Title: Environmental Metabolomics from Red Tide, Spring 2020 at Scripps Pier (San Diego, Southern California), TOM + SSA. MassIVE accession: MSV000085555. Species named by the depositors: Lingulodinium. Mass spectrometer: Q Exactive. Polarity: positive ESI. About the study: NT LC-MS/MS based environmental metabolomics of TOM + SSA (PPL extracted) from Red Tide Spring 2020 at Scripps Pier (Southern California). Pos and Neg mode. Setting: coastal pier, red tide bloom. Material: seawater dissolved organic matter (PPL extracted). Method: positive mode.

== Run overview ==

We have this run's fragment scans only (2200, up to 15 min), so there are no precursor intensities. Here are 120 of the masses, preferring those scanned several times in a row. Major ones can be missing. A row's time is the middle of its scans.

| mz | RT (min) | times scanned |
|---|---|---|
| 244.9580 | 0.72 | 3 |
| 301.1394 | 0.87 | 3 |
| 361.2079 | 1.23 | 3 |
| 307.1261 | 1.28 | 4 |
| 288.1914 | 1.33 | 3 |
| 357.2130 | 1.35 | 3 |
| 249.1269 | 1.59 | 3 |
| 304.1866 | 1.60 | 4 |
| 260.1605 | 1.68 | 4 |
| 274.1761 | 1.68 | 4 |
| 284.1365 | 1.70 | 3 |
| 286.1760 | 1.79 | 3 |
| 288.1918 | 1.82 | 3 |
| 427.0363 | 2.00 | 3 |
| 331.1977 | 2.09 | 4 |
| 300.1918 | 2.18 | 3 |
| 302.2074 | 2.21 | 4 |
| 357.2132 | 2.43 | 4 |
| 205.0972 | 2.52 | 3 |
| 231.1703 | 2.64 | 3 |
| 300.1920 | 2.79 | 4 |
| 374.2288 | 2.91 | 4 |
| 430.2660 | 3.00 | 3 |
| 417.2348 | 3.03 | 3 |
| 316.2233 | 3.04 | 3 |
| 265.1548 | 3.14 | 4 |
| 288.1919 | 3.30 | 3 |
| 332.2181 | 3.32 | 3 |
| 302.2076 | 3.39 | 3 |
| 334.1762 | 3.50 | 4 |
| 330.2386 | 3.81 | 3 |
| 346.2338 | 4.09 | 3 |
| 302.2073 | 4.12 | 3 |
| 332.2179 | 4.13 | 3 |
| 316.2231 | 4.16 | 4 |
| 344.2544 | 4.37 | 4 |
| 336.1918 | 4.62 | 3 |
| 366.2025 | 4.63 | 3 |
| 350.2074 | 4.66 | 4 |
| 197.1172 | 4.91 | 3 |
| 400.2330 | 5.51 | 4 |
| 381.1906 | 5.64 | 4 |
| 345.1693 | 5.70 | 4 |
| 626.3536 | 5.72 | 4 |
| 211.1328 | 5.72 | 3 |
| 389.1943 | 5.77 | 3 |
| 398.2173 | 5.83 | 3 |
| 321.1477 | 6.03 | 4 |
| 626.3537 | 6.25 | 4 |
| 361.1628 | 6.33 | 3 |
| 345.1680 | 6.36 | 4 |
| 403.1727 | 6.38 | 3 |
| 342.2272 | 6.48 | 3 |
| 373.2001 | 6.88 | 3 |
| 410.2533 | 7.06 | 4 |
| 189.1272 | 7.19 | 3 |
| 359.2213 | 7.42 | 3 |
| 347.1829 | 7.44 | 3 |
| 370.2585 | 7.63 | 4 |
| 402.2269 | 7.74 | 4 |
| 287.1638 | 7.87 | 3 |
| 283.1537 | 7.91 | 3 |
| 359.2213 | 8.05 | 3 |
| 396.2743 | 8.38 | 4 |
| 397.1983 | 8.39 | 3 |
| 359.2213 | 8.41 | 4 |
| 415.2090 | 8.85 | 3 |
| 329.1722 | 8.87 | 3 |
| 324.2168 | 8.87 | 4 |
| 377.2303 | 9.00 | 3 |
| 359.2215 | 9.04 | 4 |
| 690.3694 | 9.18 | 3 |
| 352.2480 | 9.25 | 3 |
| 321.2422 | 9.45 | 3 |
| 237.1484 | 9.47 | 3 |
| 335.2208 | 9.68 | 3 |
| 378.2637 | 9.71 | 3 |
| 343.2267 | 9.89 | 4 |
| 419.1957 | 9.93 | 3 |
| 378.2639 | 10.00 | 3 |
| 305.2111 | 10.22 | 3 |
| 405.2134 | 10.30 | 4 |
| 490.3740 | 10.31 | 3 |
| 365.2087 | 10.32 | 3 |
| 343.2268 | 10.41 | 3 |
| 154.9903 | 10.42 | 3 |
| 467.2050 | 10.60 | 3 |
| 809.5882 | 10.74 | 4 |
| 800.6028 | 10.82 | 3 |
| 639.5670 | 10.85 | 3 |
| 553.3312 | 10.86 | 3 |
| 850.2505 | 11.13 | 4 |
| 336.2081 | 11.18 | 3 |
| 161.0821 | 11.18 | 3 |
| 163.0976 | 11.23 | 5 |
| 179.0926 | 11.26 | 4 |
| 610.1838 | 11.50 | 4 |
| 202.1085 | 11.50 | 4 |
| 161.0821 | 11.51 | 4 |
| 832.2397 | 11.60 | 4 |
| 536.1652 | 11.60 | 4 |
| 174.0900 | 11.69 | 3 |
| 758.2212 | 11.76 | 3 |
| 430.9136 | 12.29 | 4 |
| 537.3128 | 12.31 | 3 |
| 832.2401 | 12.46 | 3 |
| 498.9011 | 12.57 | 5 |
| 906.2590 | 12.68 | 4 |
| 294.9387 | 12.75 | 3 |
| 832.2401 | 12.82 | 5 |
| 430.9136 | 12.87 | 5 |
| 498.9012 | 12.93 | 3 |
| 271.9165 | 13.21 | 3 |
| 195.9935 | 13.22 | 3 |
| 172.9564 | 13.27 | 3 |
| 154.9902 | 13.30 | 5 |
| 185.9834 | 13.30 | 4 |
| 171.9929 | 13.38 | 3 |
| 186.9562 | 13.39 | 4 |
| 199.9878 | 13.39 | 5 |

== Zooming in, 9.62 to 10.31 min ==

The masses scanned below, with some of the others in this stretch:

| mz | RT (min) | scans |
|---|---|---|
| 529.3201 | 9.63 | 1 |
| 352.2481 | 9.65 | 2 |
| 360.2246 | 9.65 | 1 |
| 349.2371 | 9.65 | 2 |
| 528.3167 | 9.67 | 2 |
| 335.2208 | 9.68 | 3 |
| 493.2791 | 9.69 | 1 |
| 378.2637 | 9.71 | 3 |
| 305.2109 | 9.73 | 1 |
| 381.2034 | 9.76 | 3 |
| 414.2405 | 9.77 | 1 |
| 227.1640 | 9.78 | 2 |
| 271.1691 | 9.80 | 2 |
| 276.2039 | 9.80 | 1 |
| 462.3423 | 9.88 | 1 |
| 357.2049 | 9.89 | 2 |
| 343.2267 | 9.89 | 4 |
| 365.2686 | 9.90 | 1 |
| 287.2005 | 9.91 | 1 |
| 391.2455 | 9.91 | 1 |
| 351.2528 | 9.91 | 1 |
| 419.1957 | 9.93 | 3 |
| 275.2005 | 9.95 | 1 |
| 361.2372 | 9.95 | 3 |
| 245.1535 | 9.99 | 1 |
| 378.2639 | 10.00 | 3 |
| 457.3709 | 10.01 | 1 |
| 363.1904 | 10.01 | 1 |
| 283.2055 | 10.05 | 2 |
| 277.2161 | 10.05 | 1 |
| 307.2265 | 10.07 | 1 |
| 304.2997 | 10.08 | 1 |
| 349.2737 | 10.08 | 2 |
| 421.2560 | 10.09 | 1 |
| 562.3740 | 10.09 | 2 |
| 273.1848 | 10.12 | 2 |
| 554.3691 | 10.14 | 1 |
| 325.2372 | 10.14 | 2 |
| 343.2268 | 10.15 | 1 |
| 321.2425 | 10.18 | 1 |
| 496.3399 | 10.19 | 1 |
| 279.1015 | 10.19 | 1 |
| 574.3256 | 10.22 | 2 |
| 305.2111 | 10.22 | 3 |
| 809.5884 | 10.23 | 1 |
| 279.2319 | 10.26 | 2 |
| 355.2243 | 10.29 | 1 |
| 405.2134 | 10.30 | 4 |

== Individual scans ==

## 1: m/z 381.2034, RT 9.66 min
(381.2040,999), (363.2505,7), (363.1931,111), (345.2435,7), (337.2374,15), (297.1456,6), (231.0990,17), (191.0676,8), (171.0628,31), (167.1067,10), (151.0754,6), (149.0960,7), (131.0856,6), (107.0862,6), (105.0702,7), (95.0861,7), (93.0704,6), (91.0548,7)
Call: Ion C22H30NaO4+, likely [M+Na]+ of C22H30O4; structure open. Class: Fatty Acyls.
Assigned peaks: 91.0548 = C7H7+; 93.0704 = C7H9+; 95.0861 = C7H11+; 105.0702 = C8H9+; 107.0862 = C8H11+; 131.0856 = C10H11+; 149.0960 = C10H13O+; 151.0754 = C9H11O2+; 167.1067 = C10H15O2+; 171.0628 = C6H12NaO4+; 191.0676 = C9H12NaO3+; 231.0990 = C12H16NaO3+; 297.1456 = C17H22NaO3+ (loss of C5H8O); 363.1931 = C22H28NaO3+ (loss of H2O); 381.2040 = precursor
Chance of each structure for C22H30O4 [M+Na]+: 13-epi-13-J4-NeuroP, CCC1C(=O)C=CC1C=CC(O)CC=CCC=CCC=CCCC(=O)O: 0.17; 13-epi-13-A4-NeuroP, CCC1C=CC(=O)C1C=CC(O)CC=CCC=CCC=CCCC(=O)O: 0.06; CCC=CCC1C(=O)C=CC1C=CC(O)CC=CCC=CCCC(=O)O: 0.06; none of these: 0.71

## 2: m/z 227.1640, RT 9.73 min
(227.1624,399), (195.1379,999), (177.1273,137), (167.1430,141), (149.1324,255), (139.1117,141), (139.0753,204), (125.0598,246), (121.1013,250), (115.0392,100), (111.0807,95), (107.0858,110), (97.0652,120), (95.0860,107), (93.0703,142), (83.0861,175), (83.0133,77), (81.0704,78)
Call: Ion C13H23O3+, likely [M+H]+ of C13H22O3; structure open.
Assigned peaks: 81.0704 = C6H9+; 83.0133 = C4H3O2+; 83.0861 = C6H11+; 93.0703 = C7H9+; 95.0860 = C7H11+; 97.0652 = C6H9O+; 107.0858 = C8H11+; 111.0807 = C7H11O+; 115.0392 = C5H7O3+; 121.1013 = C9H13+; 125.0598 = C7H9O2+; 139.0753 = C8H11O2+ (loss of C5H12O); 139.1117 = C9H15O+ (loss of C4H8O2); 149.1324 = C11H17+ (loss of C2H6O3); 167.1430 = C11H19O+ (loss of C2H4O2); 177.1273 = C12H17O+; 195.1379 = C12H19O2+ (loss of CH4O); 227.1624 = precursor

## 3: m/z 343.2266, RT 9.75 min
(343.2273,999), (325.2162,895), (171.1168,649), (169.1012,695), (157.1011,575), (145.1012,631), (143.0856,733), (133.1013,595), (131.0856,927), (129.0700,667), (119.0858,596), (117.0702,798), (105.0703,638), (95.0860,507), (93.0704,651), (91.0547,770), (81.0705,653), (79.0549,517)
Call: Ion formula C22H31O3+; adduct and structure open.
Assigned peaks: 79.0549 = C6H7+; 81.0705 = C6H9+; 91.0547 = C7H7+; 93.0704 = C7H9+; 95.0860 = C7H11+; 105.0703 = C8H9+; 117.0702 = C9H9+; 119.0858 = C9H11+; 129.0700 = C10H9+; 131.0856 = C10H11+; 133.1013 = C10H13+; 143.0856 = C11H11+; 145.1012 = C11H13+; 157.1011 = C12H13+; 169.1012 = C13H13+; 171.1168 = C13H15+; 325.2162 = C22H29O2+ (loss of H2O); 343.2273 = precursor

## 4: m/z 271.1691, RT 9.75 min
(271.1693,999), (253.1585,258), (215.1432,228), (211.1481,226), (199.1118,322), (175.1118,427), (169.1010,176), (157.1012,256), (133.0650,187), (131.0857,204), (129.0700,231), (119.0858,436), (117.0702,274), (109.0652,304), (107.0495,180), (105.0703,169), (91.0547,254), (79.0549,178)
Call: Ion formula C18H23O2+; adduct and structure open.
Assigned peaks: 79.0549 = C6H7+; 91.0547 = C7H7+; 105.0703 = C8H9+; 107.0495 = C7H7O+; 109.0652 = C7H9O+; 117.0702 = C9H9+; 119.0858 = C9H11+; 129.0700 = C10H9+; 131.0857 = C10H11+; 133.0650 = C9H9O+; 157.1012 = C12H13+; 169.1010 = C13H13+; 175.1118 = C12H15O+ (loss of C6H8O); 199.1118 = C14H15O+ (loss of C4H8O); 211.1481 = C16H19+ (loss of C2H4O2); 215.1432 = C15H19O+ (loss of C3H4O); 253.1585 = C18H21O+ (loss of H2O); 271.1693 = precursor

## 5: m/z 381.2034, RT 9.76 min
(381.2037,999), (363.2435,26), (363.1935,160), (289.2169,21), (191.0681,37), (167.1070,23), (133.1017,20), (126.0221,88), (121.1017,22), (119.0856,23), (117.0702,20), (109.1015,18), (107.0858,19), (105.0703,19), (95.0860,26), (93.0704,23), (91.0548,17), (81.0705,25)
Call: Ion C22H30NaO4+, likely [M+Na]+ of C22H30O4; structure open.
Assigned peaks: 81.0705 = C6H9+; 91.0548 = C7H7+; 93.0704 = C7H9+; 95.0860 = C7H11+; 105.0703 = C8H9+; 107.0858 = C8H11+; 109.1015 = C8H13+; 117.0702 = C9H9+; 119.0856 = C9H11+; 121.1017 = C9H13+; 133.1017 = C10H13+; 167.1070 = C10H15O2+; 191.0681 = C9H12NaO3+; 289.2169 = C19H29O2+ (loss of C3HNaO2); 363.1935 = C22H28NaO3+ (loss of H2O); 381.2037 = precursor
Chance of each structure for C22H30O4 [M+Na]+: Canrenoic acid, CC12CCC(=O)C=C1C=CC1C2CCC2(C)C1CCC2(O)CCC(=O)O: 0.10; CCC=CCC=CCC=CCC1C(=O)C=CC1C=CC(O)CCC(=O)O: 0.04; none of these: 0.86

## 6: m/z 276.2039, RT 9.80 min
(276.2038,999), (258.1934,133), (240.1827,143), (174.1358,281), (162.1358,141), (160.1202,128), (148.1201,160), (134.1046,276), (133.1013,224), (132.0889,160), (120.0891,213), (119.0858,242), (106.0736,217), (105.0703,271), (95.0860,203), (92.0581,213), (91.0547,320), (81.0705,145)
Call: Ion formula C18H27O2+; adduct and structure open. What was isolated is the M+1 isotope of that ion.

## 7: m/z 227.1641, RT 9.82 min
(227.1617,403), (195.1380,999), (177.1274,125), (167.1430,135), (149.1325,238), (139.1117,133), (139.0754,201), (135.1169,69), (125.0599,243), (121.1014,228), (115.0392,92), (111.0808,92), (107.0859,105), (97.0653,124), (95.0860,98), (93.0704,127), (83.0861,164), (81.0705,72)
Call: Ion C13H23O3+, likely [M+H]+ of C13H22O3; structure open.
Assigned peaks: 81.0705 = C6H9+; 83.0861 = C6H11+; 93.0704 = C7H9+; 95.0860 = C7H11+; 97.0653 = C6H9O+; 107.0859 = C8H11+; 111.0808 = C7H11O+; 115.0392 = C5H7O3+; 121.1014 = C9H13+; 125.0599 = C7H9O2+; 135.1169 = C10H15+ (loss of C3H8O3); 139.0754 = C8H11O2+ (loss of C5H12O); 139.1117 = C9H15O+ (loss of C4H8O2); 149.1325 = C11H17+ (loss of C2H6O3); 167.1430 = C11H19O+ (loss of C2H4O2); 177.1274 = C12H17O+; 195.1380 = C12H19O2+ (loss of CH4O)

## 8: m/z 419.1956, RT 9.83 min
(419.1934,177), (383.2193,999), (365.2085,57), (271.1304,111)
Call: Ion C22H33ClNaO4+, likely [M+Na]+ of C22H33ClO4; structure open.
Assigned peaks: 271.1304 = C15H20NaO3+; 383.2193 = C22H32NaO4+ (loss of HCl); 419.1934 = precursor

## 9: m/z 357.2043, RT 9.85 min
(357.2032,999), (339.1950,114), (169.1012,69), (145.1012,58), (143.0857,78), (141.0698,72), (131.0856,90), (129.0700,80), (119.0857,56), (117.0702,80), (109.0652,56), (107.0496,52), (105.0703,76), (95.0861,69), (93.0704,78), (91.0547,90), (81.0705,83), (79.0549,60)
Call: Ion C20H30NaO4+, likely [M+Na]+ of C20H30O4; structure open. This ion alone may not settle the call.
Assigned peaks: 79.0549 = C6H7+; 81.0705 = C6H9+; 91.0547 = C7H7+; 93.0704 = C7H9+; 95.0861 = C7H11+; 105.0703 = C8H9+; 107.0496 = C7H7O+; 109.0652 = C7H9O+; 117.0702 = C9H9+; 119.0857 = C9H11+; 129.0700 = C10H9+; 131.0856 = C10H11+; 141.0698 = C11H9+; 143.0857 = C11H11+; 145.1012 = C11H13+; 169.1012 = C13H13+; 357.2032 = precursor

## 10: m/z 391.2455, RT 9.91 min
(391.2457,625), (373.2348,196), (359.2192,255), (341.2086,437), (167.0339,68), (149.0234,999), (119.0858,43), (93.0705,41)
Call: Ion C21H36NaO5+, likely [M+Na]+ of C21H36O5; structure open.
Assigned peaks: 93.0705 = C7H9+; 119.0858 = C9H11+; 149.0234 = C8H5O3+; 167.0339 = C8H7O4+; 359.2192 = C20H32NaO4+ (loss of CH4O); 373.2348 = C21H34NaO4+ (loss of H2O); 391.2457 = precursor

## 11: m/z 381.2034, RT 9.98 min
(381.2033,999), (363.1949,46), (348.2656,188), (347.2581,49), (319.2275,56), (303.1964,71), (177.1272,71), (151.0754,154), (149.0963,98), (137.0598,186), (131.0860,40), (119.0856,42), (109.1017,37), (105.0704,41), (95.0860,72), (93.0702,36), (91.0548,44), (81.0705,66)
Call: Best ion formula, uncertain: C22H30NaO4+.
Assigned peaks: 81.0705 = C6H9+; 91.0548 = C7H7+; 93.0702 = C7H9+; 95.0860 = C7H11+; 105.0704 = C8H9+; 109.1017 = C8H13+; 119.0856 = C9H11+; 131.0860 = C10H11+; 137.0598 = C8H9O2+; 149.0963 = C10H13O+; 151.0754 = C9H11O2+; 177.1272 = C12H17O+; 303.1964 = C19H27O3+ (loss of C3H3NaO); 381.2033 = precursor
Chance of each structure for C22H30O4 [M+Na]+: Canrenoic acid, CC12CCC(=O)C=C1C=CC1C2CCC2(C)C1CCC2(O)CCC(=O)O: 0.23; none of these: 0.77

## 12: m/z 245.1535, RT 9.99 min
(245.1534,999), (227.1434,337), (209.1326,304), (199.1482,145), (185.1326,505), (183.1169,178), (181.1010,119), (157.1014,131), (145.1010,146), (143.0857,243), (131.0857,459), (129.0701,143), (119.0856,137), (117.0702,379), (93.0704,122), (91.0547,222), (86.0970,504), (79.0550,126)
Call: Mass differences fit H2O to 227.1434, 2 H2O to 209.1326, CH2O2 to 199.1482, C2H4O2 to 185.1326. Low-mass fragments fit 157.1014 C12H13+, 145.1010 C11H13+, 143.0857 C11H11+, 131.0857 C10H11+, 129.0701 C10H9+, 119.0856 C9H11+, 117.0702 C9H9+, 93.0704 C7H9+, 91.0547 C7H7+.

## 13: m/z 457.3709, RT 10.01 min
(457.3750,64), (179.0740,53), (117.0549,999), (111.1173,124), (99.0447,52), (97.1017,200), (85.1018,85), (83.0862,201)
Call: Tentative formulas, best first: C27H53O3S+ 0.85. Top candidate: [M+H]+ of C27H52O3S. If C27H53O3S+: peaks explained: 179.0740 C7H15O3S+, 117.0549 C5H9O3+, 111.1173 C8H15+, 99.0447 C5H7O2+, 97.1017 C7H13+, 85.1018 C6H13+, 83.0862 C6H11+.

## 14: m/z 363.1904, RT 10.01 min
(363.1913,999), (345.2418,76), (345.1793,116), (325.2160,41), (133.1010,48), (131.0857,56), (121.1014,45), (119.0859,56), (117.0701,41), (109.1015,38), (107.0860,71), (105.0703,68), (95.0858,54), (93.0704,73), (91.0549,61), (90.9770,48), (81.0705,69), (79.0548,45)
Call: Low-mass fragments fit 133.1010 C10H13+, 131.0857 C10H11+, 121.1014 C9H13+, 119.0859 C9H11+, 117.0701 C9H9+, 109.1015 C8H13+, 107.0860 C8H11+, 105.0703 C8H9+, 95.0858 C7H11+, 93.0704 C7H9+.

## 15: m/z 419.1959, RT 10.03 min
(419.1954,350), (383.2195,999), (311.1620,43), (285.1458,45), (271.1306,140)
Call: Ion C22H33ClNaO4+, likely [M+Na]+ of C22H33ClO4; structure open.
Assigned peaks: 271.1306 = C15H20NaO3+; 285.1458 = C16H22NaO3+; 311.1620 = C18H24NaO3+; 383.2195 = C22H32NaO4+ (loss of HCl); 419.1954 = precursor

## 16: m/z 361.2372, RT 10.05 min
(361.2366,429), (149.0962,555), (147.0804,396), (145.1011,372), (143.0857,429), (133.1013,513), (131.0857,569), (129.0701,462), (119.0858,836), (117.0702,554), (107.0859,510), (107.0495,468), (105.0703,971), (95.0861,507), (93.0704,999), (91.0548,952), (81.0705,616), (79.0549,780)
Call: Ion C22H33O4+, likely [M+H]+ of C22H32O4; structure open.
Assigned peaks: 79.0549 = C6H7+; 81.0705 = C6H9+; 91.0548 = C7H7+; 93.0704 = C7H9+; 95.0861 = C7H11+; 105.0703 = C8H9+; 107.0495 = C7H7O+; 107.0859 = C8H11+; 117.0702 = C9H9+; 119.0858 = C9H11+; 129.0701 = C10H9+; 131.0857 = C10H11+; 133.1013 = C10H13+; 143.0857 = C11H11+; 145.1011 = C11H13+; 147.0804 = C10H11O+; 149.0962 = C10H13O+; 361.2366 = precursor

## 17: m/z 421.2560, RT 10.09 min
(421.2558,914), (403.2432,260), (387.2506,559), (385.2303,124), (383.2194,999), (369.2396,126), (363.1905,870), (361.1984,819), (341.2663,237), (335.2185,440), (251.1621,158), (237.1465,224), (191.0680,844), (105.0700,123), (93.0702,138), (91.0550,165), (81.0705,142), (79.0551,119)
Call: Best ion formula, uncertain: C22H38NaO6+. This ion alone may not settle the call.

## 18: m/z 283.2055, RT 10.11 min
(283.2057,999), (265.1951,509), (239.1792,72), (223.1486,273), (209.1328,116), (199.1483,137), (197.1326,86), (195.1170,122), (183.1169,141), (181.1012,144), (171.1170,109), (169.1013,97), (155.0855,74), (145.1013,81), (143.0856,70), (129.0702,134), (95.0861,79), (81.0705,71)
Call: Ion formula C20H27O+; adduct and structure open.
Assigned peaks: 81.0705 = C6H9+; 95.0861 = C7H11+; 129.0702 = C10H9+; 143.0856 = C11H11+; 145.1013 = C11H13+; 155.0855 = C12H11+; 169.1013 = C13H13+; 171.1170 = C13H15+; 181.1012 = C14H13+; 183.1169 = C14H15+; 195.1170 = C15H15+ (loss of C5H12O); 197.1326 = C15H17+ (loss of C5H10O); 199.1483 = C15H19+ (loss of C5H8O); 209.1328 = C16H17+ (loss of C4H10O); 223.1486 = C17H19+ (loss of C3H8O); 239.1792 = C18H23+ (loss of C2H4O); 265.1951 = C20H25+ (loss of H2O); 283.2057 = precursor

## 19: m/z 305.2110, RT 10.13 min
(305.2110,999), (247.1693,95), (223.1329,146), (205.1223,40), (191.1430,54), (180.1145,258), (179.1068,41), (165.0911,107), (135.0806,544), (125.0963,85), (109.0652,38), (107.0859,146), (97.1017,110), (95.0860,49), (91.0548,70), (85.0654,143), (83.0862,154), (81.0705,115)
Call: Ion formula C19H29O3+; adduct and structure open.
Assigned peaks: 81.0705 = C6H9+; 83.0862 = C6H11+; 85.0654 = C5H9O+; 91.0548 = C7H7+; 95.0860 = C7H11+; 97.1017 = C7H13+; 107.0859 = C8H11+; 109.0652 = C7H9O+; 125.0963 = C8H13O+; 135.0806 = C9H11O+; 165.0911 = C10H13O2+; 179.1068 = C11H15O2+; 180.1145 = C11H16O2+•; 191.1430 = C13H19O+; 205.1223 = C13H17O2+; 223.1329 = C13H19O3+ (loss of C6H10); 247.1693 = C16H23O2+ (loss of C3H6O); 305.2110 = precursor

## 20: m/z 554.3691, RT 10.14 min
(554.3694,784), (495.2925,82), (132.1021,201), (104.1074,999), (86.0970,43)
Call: Tentative formulas, best first: C30H52NO8+ 0.59. If C30H52NO8+: fragments: 132.1021 C6H14NO2+, 104.1074 C5H14NO+, 86.0970 C5H12N+.

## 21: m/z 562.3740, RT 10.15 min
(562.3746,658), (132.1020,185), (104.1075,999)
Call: Tentatively LDGCC 22:6, CCC=CCC=CCC=CCC=CCC=CCC=CCCC(=O)OCC(O)COC(OCC[N+](C)(C)C)C(=O)[O-] or a related isomer (C32H51NO7, [M+H]+). Class: Glycerolipids.
Assigned peaks: 104.1075 = C5H14NO+; 132.1020 = C6H14NO2+; 562.3746 = precursor

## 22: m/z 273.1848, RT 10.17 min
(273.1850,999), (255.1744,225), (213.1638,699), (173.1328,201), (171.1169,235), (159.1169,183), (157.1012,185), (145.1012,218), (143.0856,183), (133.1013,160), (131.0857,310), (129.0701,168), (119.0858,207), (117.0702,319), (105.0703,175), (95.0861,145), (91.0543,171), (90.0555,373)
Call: A weak lead: FA 18:5;O, C18H26O3, [M+H-H2O]+.
Assigned peaks: 91.0543 = C7H7+; 95.0861 = C7H11+; 105.0703 = C8H9+; 117.0702 = C9H9+; 119.0858 = C9H11+; 129.0701 = C10H9+; 131.0857 = C10H11+; 133.1013 = C10H13+; 143.0856 = C11H11+; 145.1012 = C11H13+; 157.1012 = C12H13+; 159.1169 = C12H15+; 171.1169 = C13H15+; 173.1328 = C13H17+; 213.1638 = C16H21+ (loss of C2H4O2); 255.1744 = C18H23O+ (loss of H2O); 273.1850 = precursor

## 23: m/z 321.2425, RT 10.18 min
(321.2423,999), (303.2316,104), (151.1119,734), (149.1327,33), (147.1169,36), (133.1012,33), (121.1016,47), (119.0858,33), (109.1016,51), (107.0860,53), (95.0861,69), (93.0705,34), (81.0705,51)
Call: Ion C20H33O3+, likely [M+H]+ of C20H32O3; structure open.
Assigned peaks: 81.0705 = C6H9+; 93.0705 = C7H9+; 95.0861 = C7H11+; 107.0860 = C8H11+; 109.1016 = C8H13+; 119.0858 = C9H11+; 121.1016 = C9H13+; 133.1012 = C10H13+; 147.1169 = C11H15+; 149.1327 = C11H17+; 151.1119 = C10H15O+; 303.2316 = C20H31O2+ (loss of H2O); 321.2423 = precursor
Chance of each structure for C20H32O3 [M+H]+: 11-(3,4-dimethyl-5-propylfuran-2-yl)undec-10-enoic acid, CCCc1oc(C=CCCCCCCCCC(=O)O)c(C)c1C: 0.35; 6-Oxocativic acid, CC1=CC(=O)C2C(C)(C)CCCC2(C)C1CCC(C)CC(=O)O: 0.16; none of these: 0.49

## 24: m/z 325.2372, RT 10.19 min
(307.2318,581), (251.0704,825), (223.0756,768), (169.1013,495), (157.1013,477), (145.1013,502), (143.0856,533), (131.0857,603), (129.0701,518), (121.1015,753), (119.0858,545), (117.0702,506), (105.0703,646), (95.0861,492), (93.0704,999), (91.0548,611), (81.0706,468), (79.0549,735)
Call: Ion C19H33O4+, likely [M+H]+ of C19H32O4; structure open.
Assigned peaks: 79.0549 = C6H7+; 81.0706 = C6H9+; 91.0548 = C7H7+; 93.0704 = C7H9+; 95.0861 = C7H11+; 105.0703 = C8H9+; 117.0702 = C9H9+; 119.0858 = C9H11+; 121.1015 = C9H13+; 129.0701 = C10H9+; 131.0857 = C10H11+; 143.0856 = C11H11+; 145.1013 = C11H13+; 157.1013 = C12H13+; 169.1013 = C13H13+

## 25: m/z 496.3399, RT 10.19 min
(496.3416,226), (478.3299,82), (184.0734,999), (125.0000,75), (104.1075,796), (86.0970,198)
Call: lysophosphatidylcholine; LPC 16:0; C24H50NO7P; [M+H]+. The spectrum gives chain length, not branching or attachment site.
Assigned peaks: 86.0970 = C5H12N+; 104.1075 = C5H14NO+; 125.0000 = C2H6O4P+; 184.0734 = C5H15NO4P+; 478.3299 = C24H49NO6P+ (loss of H2O); 496.3416 = precursor

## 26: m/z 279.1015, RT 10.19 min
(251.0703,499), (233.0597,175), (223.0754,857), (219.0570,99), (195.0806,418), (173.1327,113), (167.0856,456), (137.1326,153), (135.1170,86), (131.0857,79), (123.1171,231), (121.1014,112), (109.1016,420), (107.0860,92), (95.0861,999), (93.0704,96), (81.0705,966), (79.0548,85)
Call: Ion C18H15O3+, likely [M+H]+ of C18H14O3; structure open.
Assigned peaks: 79.0548 = C6H7+; 81.0705 = C6H9+; 93.0704 = C7H9+; 131.0857 = C10H11+; 167.0856 = C13H11+; 195.0806 = C14H11O+ (loss of C4H4O2); 223.0754 = C15H11O2+ (loss of C3H4O); 233.0597 = C16H9O2+ (loss of C2H6O); 251.0703 = C16H11O3+ (loss of C2H4)
Chance of each structure for C18H14O3 [M+H]+: 2-ethoxy-3-phenylnaphthalene-1,4-dione, CCOC1=C(c2ccccc2)C(=O)c2ccccc2C1=O: 0.35; 2-ethoxy-6-phenylnaphthalene-1,4-dione, CCOC1=CC(=O)c2cc(-c3ccccc3)ccc2C1=O: 0.05; none of these: 0.60

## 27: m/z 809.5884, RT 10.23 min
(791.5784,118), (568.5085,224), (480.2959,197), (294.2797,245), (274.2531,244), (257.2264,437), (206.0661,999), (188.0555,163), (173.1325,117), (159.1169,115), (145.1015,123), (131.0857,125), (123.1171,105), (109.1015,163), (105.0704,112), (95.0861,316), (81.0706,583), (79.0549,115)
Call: Mass differences fit H2O to 791.5784. Low-mass fragments fit 173.1325 C13H17+, 159.1169 C12H15+, 145.1015 C11H13+, 131.0857 C10H11+, 123.1171 C9H15+, 109.1015 C8H13+, 105.0704 C8H9+, 95.0861 C7H11+.

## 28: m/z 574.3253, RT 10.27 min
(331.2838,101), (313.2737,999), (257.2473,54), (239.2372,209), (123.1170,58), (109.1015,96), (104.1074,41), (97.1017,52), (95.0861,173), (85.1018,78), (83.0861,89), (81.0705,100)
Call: A weak lead: SQMG 16:0, C25H48O11S, [M+NH4]+.
Assigned peaks: 81.0705 = C6H9+; 83.0861 = C6H11+; 85.1018 = C6H13+; 95.0861 = C7H11+; 97.1017 = C7H13+; 109.1015 = C8H13+; 123.1170 = C9H15+; 239.2372 = C16H31O+; 257.2473 = C16H33O2+; 313.2737 = C19H37O3+; 331.2838 = C19H39O4+

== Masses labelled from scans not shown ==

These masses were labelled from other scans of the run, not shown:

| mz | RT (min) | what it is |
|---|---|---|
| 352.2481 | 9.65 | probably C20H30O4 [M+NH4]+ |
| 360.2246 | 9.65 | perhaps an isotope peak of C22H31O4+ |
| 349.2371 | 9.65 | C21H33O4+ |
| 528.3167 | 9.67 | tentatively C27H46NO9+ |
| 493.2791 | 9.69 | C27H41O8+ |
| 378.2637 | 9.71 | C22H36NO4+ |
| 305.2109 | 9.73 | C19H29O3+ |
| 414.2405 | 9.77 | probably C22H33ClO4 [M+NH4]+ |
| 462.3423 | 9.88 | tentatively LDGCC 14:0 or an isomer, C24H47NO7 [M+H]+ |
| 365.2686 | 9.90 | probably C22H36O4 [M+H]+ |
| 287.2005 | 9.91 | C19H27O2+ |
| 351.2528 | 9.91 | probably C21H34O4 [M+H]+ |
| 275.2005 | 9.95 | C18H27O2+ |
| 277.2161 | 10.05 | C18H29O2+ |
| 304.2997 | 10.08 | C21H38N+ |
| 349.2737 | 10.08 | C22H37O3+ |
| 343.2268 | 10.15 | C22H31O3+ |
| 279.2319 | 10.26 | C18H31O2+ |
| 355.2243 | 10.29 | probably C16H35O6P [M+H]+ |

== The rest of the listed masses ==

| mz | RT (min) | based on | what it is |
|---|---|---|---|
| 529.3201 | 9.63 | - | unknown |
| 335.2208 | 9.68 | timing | probably [M+H]+ of the molecule that gives 352.2481 (C20H30O4) |
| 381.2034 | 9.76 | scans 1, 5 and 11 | probably C22H30O4 [M+Na]+ |
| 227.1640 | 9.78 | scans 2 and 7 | probably C13H22O3 [M+H]+ |
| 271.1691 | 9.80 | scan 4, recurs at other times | C18H23O2+ (perhaps background, or a peak's tail) |
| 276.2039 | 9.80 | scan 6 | perhaps an isotope peak of C18H27O2+ |
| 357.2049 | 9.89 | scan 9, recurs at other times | probably C20H30O4 [M+Na]+ (perhaps background, or a peak's tail) |
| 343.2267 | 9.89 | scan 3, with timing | probably [M+H-H2O]+ of the molecule that gives 361.2372 (C22H32O4) |
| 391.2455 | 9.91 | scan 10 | probably C21H36O5 [M+Na]+ |
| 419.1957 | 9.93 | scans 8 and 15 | probably C22H33ClO4 [M+Na]+ |
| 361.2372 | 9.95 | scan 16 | probably C22H32O4 [M+H]+ |
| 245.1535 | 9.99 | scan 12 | unknown |
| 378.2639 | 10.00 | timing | probably [M+NH4]+ of the molecule that gives 361.2372 (C22H32O4) |
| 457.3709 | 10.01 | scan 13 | unknown |
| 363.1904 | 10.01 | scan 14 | unknown |
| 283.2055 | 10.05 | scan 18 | C20H27O+ |
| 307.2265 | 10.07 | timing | probably [M+H-H2O]+ of the molecule that gives 325.2372 (C19H32O4) |
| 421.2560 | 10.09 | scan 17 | tentatively C22H38NaO6+ |
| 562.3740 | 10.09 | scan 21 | tentatively LDGCC 22:6 or an isomer, C32H51NO7 [M+H]+ |
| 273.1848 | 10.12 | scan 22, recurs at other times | tentatively FA 18:5;O, C18H26O3 [M+H-H2O]+ (perhaps background, or a peak's tail) |
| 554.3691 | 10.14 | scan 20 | unknown |
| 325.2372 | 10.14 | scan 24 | probably C19H32O4 [M+H]+ |
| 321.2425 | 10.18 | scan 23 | probably C20H32O3 [M+H]+ |
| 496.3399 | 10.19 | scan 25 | LPC 16:0, C24H50NO7P [M+H]+ |
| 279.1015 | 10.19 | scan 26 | probably C18H14O3 [M+H]+ |
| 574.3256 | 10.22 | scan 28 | tentatively SQMG 16:0, C25H48O11S [M+NH4]+ |
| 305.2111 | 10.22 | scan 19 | C19H29O3+ |
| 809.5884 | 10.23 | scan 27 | unknown |
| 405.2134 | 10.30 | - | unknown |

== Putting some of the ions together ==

- At 9.65 min, 2 masses probably come from one molecule, C20H30O4: 352.2481 [M+NH4]+ and 335.2208 [M+H]+.
- At 9.95 min, 3 masses probably come from one molecule, C22H32O4: 361.2372 [M+H]+, 378.2639 [M+NH4]+ and 343.2267 [M+H-H2O]+.
- At 10.14 min, 2 masses probably come from one molecule, C19H32O4: 325.2372 [M+H]+ and 307.2265 [M+H-H2O]+.